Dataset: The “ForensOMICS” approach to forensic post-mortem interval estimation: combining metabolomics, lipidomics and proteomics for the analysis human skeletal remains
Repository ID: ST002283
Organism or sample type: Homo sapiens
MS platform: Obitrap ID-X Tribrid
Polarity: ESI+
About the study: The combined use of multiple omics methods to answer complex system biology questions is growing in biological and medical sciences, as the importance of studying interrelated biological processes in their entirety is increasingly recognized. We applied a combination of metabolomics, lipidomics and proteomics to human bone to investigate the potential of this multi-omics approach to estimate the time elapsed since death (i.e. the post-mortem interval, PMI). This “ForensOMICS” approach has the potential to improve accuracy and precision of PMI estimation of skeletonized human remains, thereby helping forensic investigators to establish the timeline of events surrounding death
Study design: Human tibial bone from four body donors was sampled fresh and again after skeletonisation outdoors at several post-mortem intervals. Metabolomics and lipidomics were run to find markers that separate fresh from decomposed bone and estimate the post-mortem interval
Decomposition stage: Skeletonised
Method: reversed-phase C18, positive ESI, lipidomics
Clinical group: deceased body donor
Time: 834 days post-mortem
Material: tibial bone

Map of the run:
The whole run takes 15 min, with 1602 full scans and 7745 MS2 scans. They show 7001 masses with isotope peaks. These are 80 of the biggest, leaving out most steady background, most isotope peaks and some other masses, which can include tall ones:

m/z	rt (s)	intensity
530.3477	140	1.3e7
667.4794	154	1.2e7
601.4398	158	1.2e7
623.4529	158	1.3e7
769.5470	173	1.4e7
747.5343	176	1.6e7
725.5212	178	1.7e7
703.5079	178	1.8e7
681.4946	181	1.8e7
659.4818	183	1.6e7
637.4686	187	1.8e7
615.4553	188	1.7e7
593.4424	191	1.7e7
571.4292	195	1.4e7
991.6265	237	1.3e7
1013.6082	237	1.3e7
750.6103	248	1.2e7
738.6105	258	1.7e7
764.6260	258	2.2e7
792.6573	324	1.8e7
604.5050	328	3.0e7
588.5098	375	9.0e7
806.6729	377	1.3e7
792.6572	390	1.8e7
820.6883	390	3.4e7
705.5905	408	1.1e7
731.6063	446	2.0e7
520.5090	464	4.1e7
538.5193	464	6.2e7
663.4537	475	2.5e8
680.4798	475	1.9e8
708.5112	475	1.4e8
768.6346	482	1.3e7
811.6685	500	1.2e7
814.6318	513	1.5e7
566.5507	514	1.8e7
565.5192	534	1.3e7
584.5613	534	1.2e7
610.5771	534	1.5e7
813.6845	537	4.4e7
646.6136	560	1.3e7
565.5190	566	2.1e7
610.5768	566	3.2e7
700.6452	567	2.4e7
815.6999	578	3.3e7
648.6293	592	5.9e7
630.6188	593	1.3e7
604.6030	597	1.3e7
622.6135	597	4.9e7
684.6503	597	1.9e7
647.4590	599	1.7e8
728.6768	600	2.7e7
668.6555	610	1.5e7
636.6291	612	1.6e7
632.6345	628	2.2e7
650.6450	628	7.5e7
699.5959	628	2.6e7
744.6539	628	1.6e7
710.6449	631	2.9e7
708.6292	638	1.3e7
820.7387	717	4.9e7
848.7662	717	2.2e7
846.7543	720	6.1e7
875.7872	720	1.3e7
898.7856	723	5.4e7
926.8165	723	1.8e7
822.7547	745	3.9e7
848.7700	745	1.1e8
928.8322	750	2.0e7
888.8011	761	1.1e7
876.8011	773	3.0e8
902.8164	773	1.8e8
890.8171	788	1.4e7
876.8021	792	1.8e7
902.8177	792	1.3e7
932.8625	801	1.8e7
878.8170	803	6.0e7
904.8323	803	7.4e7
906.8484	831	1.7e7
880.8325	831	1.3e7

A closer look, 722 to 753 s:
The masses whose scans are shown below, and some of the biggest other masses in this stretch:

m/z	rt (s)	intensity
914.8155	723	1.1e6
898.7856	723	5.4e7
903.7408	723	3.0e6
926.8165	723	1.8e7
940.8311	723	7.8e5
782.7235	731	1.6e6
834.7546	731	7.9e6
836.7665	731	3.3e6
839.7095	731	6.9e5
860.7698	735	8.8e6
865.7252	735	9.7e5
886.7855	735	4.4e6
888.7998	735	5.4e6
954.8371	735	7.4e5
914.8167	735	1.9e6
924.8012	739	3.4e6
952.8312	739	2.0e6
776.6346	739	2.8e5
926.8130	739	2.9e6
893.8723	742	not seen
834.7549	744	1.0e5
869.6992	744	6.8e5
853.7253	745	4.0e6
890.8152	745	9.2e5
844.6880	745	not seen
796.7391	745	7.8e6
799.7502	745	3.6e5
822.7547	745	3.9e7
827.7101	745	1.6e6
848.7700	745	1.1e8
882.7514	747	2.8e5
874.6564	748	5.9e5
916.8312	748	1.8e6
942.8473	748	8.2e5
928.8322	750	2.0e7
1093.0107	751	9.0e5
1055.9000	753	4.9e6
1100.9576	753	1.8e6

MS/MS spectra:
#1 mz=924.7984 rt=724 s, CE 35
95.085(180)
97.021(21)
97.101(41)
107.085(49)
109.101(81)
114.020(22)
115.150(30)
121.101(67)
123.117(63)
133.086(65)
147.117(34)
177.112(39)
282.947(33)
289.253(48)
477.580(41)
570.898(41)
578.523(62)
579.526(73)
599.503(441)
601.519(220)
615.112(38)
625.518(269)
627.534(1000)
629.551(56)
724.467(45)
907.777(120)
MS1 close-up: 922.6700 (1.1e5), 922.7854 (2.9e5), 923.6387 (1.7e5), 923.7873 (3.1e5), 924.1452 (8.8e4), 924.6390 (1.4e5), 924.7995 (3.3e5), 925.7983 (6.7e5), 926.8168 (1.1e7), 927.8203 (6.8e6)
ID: Low-mass fragments fit 123.117 C9H15+, 121.101 C9H13+, 109.101 C8H13+, 95.085 C7H11+.

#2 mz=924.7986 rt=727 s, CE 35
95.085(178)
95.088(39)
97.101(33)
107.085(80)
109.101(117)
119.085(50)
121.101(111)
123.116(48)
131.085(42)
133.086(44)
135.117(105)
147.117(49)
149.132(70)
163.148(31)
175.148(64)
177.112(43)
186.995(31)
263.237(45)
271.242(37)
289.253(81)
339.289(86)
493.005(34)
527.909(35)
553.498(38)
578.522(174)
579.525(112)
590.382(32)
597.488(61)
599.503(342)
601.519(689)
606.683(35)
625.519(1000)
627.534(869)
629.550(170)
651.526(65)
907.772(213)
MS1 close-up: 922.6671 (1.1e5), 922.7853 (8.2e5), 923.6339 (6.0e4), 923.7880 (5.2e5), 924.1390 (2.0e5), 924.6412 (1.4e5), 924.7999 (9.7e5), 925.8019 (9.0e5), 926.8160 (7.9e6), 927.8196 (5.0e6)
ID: Level 3: TG 56:6 | C59H102O6 | [M+NH4]+.
Peak formulas, by exact mass: 907.772: C59H103O6+ (NH3 lost); 629.550: C41H73O4+; 627.534: C41H71O4+; 625.519: C41H69O4+; 601.519: C39H69O4+; 599.503: C39H67O4+; 597.488: C39H65O4+; 339.289: C21H39O3+; 289.253: C20H33O+; 263.237: C18H31O+; 175.148: C13H19+; 149.132: C11H17+; 147.117: C11H15+; 135.117: C10H15+; 131.085: C10H11+; 123.116: C9H15+; 121.101: C9H13+; 119.085: C9H11+; 109.101: C8H13+; 107.085: C8H11+; 95.085: C7H11+

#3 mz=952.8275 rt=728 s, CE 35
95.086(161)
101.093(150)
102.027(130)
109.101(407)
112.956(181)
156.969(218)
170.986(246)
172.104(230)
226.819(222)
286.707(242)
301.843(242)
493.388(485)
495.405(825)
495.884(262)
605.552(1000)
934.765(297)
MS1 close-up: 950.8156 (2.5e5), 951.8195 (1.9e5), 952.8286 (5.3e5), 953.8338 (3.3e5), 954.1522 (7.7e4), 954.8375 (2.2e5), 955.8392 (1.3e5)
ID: Tentative composition C61H108NO6+. The selected precursor is its M+2 isotope peak.

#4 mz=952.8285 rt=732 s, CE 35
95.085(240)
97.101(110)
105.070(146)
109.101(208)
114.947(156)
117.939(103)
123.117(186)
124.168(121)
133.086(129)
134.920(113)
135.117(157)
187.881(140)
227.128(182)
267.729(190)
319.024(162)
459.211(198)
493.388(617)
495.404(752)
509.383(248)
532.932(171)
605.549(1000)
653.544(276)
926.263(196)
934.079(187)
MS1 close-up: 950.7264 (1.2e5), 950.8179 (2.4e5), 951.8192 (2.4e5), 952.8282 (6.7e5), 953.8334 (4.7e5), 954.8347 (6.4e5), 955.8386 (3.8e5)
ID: C61H110NO6+; most likely C61H106O6 as [M+NH4]+. No structure assigned. Class: Glycerolipids. A better scan would help confirm this.
Peak formulas, by exact mass: 605.549: C39H73O4+; 509.383: C30H53O6+; 495.404: C30H55O5+; 493.388: C30H53O5+; 227.128: C12H19O4+; 135.117: C10H15+; 123.117: C9H15+; 109.101: C8H13+; 105.070: C8H9+; 97.101: C7H13+; 95.085: C7H11+

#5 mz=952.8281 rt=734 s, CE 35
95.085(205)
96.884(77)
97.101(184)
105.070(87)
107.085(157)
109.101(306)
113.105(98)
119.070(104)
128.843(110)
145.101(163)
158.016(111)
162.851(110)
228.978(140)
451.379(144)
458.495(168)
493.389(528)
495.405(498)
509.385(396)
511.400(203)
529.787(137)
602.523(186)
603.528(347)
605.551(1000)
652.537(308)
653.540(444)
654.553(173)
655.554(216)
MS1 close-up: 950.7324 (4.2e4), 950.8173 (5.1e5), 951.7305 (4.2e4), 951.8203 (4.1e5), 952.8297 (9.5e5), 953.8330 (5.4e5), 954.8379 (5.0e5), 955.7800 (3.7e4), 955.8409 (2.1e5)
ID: The ion is C61H110NO6+. Class: Glycerolipids. A better scan would help confirm this.
Peak formulas, by exact mass: 655.554: C42H73NO4+•; 605.551: C39H73O4+; 602.523: C39H70O4+•; 511.400: C30H55O6+; 509.385: C30H53O6+; 495.405: C30H55O5+; 493.389: C30H53O5+; 451.379: C28H51O4+; 145.101: C11H13+; 119.070: C5H11O3+; 109.101: C8H13+; 107.085: C8H11+; 105.070: C8H9+; 97.101: C7H13+; 95.085: C7H11+

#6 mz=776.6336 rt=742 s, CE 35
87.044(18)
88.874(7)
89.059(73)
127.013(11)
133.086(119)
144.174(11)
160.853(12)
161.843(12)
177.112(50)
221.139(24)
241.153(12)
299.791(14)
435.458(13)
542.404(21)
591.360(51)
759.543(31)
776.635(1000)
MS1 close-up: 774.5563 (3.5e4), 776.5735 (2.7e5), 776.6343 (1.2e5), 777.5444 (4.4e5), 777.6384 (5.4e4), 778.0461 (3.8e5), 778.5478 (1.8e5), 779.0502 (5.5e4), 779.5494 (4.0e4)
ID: Low-mass fragments fit 144.174 C9H22N+, 89.059 C4H9O2+, 87.044 C4H7O2+. The spectrum may be mixed.

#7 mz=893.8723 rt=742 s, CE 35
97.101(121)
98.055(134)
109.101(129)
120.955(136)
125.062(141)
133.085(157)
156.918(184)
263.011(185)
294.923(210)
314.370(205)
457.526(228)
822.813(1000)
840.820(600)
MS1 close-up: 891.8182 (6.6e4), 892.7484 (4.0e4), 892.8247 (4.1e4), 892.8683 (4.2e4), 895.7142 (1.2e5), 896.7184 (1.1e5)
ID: Low-mass fragments fit 109.101 C8H13+, 97.101 C7H13+.

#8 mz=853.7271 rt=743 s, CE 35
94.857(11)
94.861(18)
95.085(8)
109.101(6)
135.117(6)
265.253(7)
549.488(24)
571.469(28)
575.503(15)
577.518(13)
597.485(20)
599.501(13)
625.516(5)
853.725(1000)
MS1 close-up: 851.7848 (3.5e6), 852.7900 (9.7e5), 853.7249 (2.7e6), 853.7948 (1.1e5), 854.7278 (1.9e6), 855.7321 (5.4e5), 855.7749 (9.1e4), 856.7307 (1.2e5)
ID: C53H98NaO6+; most likely C53H98O6 as [M+Na]+. No structure assigned. Class: Glycerolipids.
Peak formulas, by exact mass: 853.725: C53H98NaO6+ precursor; 625.516: C39H70NaO4+; 597.485: C37H66NaO4+; 575.503: C37H67O4+; 549.488: C35H65O4+; 265.253: C18H33O+; 135.117: C10H15+; 109.101: C8H13+; 95.085: C7H11+

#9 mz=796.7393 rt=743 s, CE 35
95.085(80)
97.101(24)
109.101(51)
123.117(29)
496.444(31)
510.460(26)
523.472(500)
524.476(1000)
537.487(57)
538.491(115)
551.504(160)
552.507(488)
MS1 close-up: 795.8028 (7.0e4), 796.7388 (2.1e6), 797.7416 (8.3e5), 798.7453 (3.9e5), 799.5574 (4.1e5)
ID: Lipid: TG 46:0 (C49H94O6, [M+NH4]+).
Peak formulas, by exact mass: 551.504: C35H67O4+; 537.487: C34H65O4+; 523.472: C33H63O4+; 109.101: C8H13+; 95.085: C7H11+

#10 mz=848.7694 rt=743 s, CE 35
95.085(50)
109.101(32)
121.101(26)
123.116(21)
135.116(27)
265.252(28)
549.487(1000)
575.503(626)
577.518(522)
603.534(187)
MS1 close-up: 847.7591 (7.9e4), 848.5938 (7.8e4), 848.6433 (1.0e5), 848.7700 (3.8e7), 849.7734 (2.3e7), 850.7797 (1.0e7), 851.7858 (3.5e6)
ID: Comes out with scan 8, and the two masses fit one molecule, C53H98O6, as [M+Na]+ there and [M+NH4]+ here. [M+NH4]+ of TG 50:2, C53H98O6 (rule-based lipid annotation).
Peak formulas, by exact mass: 603.534: C39H71O4+; 577.518: C37H69O4+; 575.503: C37H67O4+; 549.487: C35H65O4+; 95.085: C7H11+

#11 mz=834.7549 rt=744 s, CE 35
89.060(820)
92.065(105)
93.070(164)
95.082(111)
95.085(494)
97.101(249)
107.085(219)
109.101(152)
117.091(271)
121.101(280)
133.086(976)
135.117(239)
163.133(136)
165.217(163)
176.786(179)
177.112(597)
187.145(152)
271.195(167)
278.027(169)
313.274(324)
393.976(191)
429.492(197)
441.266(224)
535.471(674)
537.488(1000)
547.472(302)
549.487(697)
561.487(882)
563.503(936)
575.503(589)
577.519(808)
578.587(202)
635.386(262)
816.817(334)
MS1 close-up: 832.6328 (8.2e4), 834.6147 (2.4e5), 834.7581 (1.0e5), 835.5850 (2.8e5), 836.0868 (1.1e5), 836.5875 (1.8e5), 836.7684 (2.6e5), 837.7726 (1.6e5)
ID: The ion is C52H100NO6+. Class: Glycerolipids.
Peak formulas, by exact mass: 578.587: C38H76NO2+; 577.519: C37H69O4+; 575.503: C37H67O4+; 563.503: C36H67O4+; 561.487: C36H65O4+; 549.487: C35H65O4+; 547.472: C35H63O4+; 537.488: C34H65O4+; 535.471: C34H63O4+; 313.274: C19H37O3+; 163.133: C8H19O3+; 135.117: C10H15+; 121.101: C9H13+; 117.091: C6H13O2+; 109.101: C8H13+; 107.085: C8H11+; 97.101: C7H13+; 95.085: C7H11+; 93.070: C7H9+

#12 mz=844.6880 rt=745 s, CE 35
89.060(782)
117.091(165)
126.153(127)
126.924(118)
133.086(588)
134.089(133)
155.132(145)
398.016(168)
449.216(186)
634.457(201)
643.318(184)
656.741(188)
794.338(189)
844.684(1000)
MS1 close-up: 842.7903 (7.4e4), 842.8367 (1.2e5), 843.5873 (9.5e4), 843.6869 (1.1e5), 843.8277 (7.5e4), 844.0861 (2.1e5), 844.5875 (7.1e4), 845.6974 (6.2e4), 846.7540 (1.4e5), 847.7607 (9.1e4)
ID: Low-mass fragments fit 117.091 C6H13O2+, 89.060 C4H9O2+.

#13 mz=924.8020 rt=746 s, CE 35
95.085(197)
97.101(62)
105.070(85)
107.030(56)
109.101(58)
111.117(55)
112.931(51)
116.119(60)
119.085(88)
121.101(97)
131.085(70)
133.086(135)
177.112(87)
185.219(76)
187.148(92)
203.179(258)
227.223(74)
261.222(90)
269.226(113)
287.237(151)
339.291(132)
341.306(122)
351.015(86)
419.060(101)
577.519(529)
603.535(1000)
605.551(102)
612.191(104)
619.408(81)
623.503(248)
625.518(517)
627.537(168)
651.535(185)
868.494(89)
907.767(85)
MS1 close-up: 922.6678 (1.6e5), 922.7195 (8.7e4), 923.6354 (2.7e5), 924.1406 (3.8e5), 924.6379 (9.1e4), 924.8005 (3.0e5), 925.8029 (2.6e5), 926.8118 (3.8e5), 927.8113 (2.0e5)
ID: C59H106NO6+; most likely C59H102O6 as [M+NH4]+. No structure assigned. Class: Glycerolipids.
Peak formulas, by exact mass: 651.535: C43H71O4+; 625.518: C41H69O4+; 623.503: C41H67O4+; 605.551: C39H73O4+; 603.535: C39H71O4+; 577.519: C37H69O4+; 341.306: C21H41O3+; 339.291: C24H37N+•; 287.237: C20H31O+; 269.226: C20H29+; 203.179: C15H23+; 187.148: C14H19+; 131.085: C10H11+; 121.101: C9H13+; 119.085: C9H11+; 111.117: C8H15+; 109.101: C8H13+; 105.070: C8H9+; 97.101: C7H13+; 95.085: C7H11+

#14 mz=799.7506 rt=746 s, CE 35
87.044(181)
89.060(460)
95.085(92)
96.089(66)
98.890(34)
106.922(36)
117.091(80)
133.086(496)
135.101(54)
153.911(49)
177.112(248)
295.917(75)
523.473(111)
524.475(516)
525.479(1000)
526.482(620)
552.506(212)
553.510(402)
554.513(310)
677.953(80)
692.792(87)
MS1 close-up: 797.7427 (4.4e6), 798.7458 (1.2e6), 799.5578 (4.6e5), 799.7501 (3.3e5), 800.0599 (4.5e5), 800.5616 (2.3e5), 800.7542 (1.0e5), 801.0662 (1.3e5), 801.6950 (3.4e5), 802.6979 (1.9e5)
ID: Low-mass fragments fit 135.101 C6H15O3+, 117.091 C6H13O2+, 95.085 C7H11+, 89.060 C4H9O2+, 87.044 C4H7O2+. The spectrum may be mixed.

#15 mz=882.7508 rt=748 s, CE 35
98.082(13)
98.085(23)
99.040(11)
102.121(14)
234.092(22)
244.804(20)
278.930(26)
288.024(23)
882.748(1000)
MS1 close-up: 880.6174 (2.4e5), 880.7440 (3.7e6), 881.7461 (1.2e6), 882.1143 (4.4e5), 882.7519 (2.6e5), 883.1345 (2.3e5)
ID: The ion is C54H101NNaO6+. Another ion of the same compound would help confirm this. The spectrum may be mixed.

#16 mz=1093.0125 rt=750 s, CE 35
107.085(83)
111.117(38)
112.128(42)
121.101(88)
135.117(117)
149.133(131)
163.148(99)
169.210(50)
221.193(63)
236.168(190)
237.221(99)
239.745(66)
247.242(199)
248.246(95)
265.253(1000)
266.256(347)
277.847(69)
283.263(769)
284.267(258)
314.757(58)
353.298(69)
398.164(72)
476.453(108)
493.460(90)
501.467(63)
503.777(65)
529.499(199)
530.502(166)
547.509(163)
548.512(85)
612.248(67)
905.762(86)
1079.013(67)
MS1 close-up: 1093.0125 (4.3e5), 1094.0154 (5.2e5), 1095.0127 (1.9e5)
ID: Low-mass fragments fit 163.148 C12H19+, 149.133 C11H17+, 135.117 C10H15+, 121.101 C9H13+, 107.085 C8H11+.

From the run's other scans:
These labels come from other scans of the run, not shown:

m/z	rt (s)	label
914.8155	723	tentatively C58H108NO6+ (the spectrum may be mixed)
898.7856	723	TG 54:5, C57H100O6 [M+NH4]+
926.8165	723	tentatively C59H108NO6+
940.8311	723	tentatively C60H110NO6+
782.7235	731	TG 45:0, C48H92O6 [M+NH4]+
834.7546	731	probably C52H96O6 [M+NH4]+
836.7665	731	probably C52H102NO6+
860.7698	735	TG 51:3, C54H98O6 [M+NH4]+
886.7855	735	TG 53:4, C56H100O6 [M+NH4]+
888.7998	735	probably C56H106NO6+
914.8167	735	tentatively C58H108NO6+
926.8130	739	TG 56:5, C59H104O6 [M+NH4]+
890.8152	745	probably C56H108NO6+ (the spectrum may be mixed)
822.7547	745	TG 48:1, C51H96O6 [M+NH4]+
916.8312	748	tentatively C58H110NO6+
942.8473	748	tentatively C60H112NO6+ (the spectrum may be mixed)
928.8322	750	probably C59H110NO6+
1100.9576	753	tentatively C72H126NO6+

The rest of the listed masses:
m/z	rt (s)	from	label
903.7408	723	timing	probably [M+Na]+ of the molecule that gives 898.7856 (TG 54:5)
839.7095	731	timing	probably [M+Na]+ of the molecule that gives 834.7546 (C52H96O6)
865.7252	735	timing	probably [M+Na]+ of the molecule that gives 860.7698 (TG 51:3)
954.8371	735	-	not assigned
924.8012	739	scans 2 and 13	TG 56:6, C59H102O6 [M+NH4]+
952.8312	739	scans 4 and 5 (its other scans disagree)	probably C61H106O6 [M+NH4]+
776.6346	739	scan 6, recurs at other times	not assigned (perhaps background, or a peak's tail)
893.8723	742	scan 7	not assigned
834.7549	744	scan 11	C52H100NO6+
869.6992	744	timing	probably [M+K]+ of the molecule that gives 848.7700 (TG 50:2)
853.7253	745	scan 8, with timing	probably [M+Na]+ of the molecule that gives 848.7700 (TG 50:2)
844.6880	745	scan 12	not assigned
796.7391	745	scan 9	TG 46:0, C49H94O6 [M+NH4]+
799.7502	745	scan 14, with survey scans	probably an isotope peak of 796.7391
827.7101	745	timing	probably [M+Na]+ of the molecule that gives 822.7547 (TG 48:1)
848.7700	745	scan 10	TG 50:2, C53H98O6 [M+NH4]+
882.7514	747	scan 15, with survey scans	probably an isotope peak of 879.7410, and not the ion that its scan alone suggests
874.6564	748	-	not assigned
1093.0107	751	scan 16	not assigned
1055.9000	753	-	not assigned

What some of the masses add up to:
- At 723 s, 2 masses probably come from one molecule, TG 54:5 (C57H100O6): 898.7856 [M+NH4]+ and 903.7408 [M+Na]+.
- At 731 s, 2 masses probably come from one molecule, C52H96O6: 834.7546 [M+NH4]+ and 839.7095 [M+Na]+.
- At 735 s, 2 masses probably come from one molecule, TG 51:3 (C54H98O6): 860.7698 [M+NH4]+ and 865.7252 [M+Na]+.
- At 745 s, 3 masses probably come from one molecule, TG 50:2 (C53H98O6): 848.7700 [M+NH4]+, 853.7253 [M+Na]+ and 869.6992 [M+K]+.
- At 745 s, 2 masses probably come from one molecule, TG 48:1 (C51H96O6): 822.7547 [M+NH4]+ and 827.7101 [M+Na]+.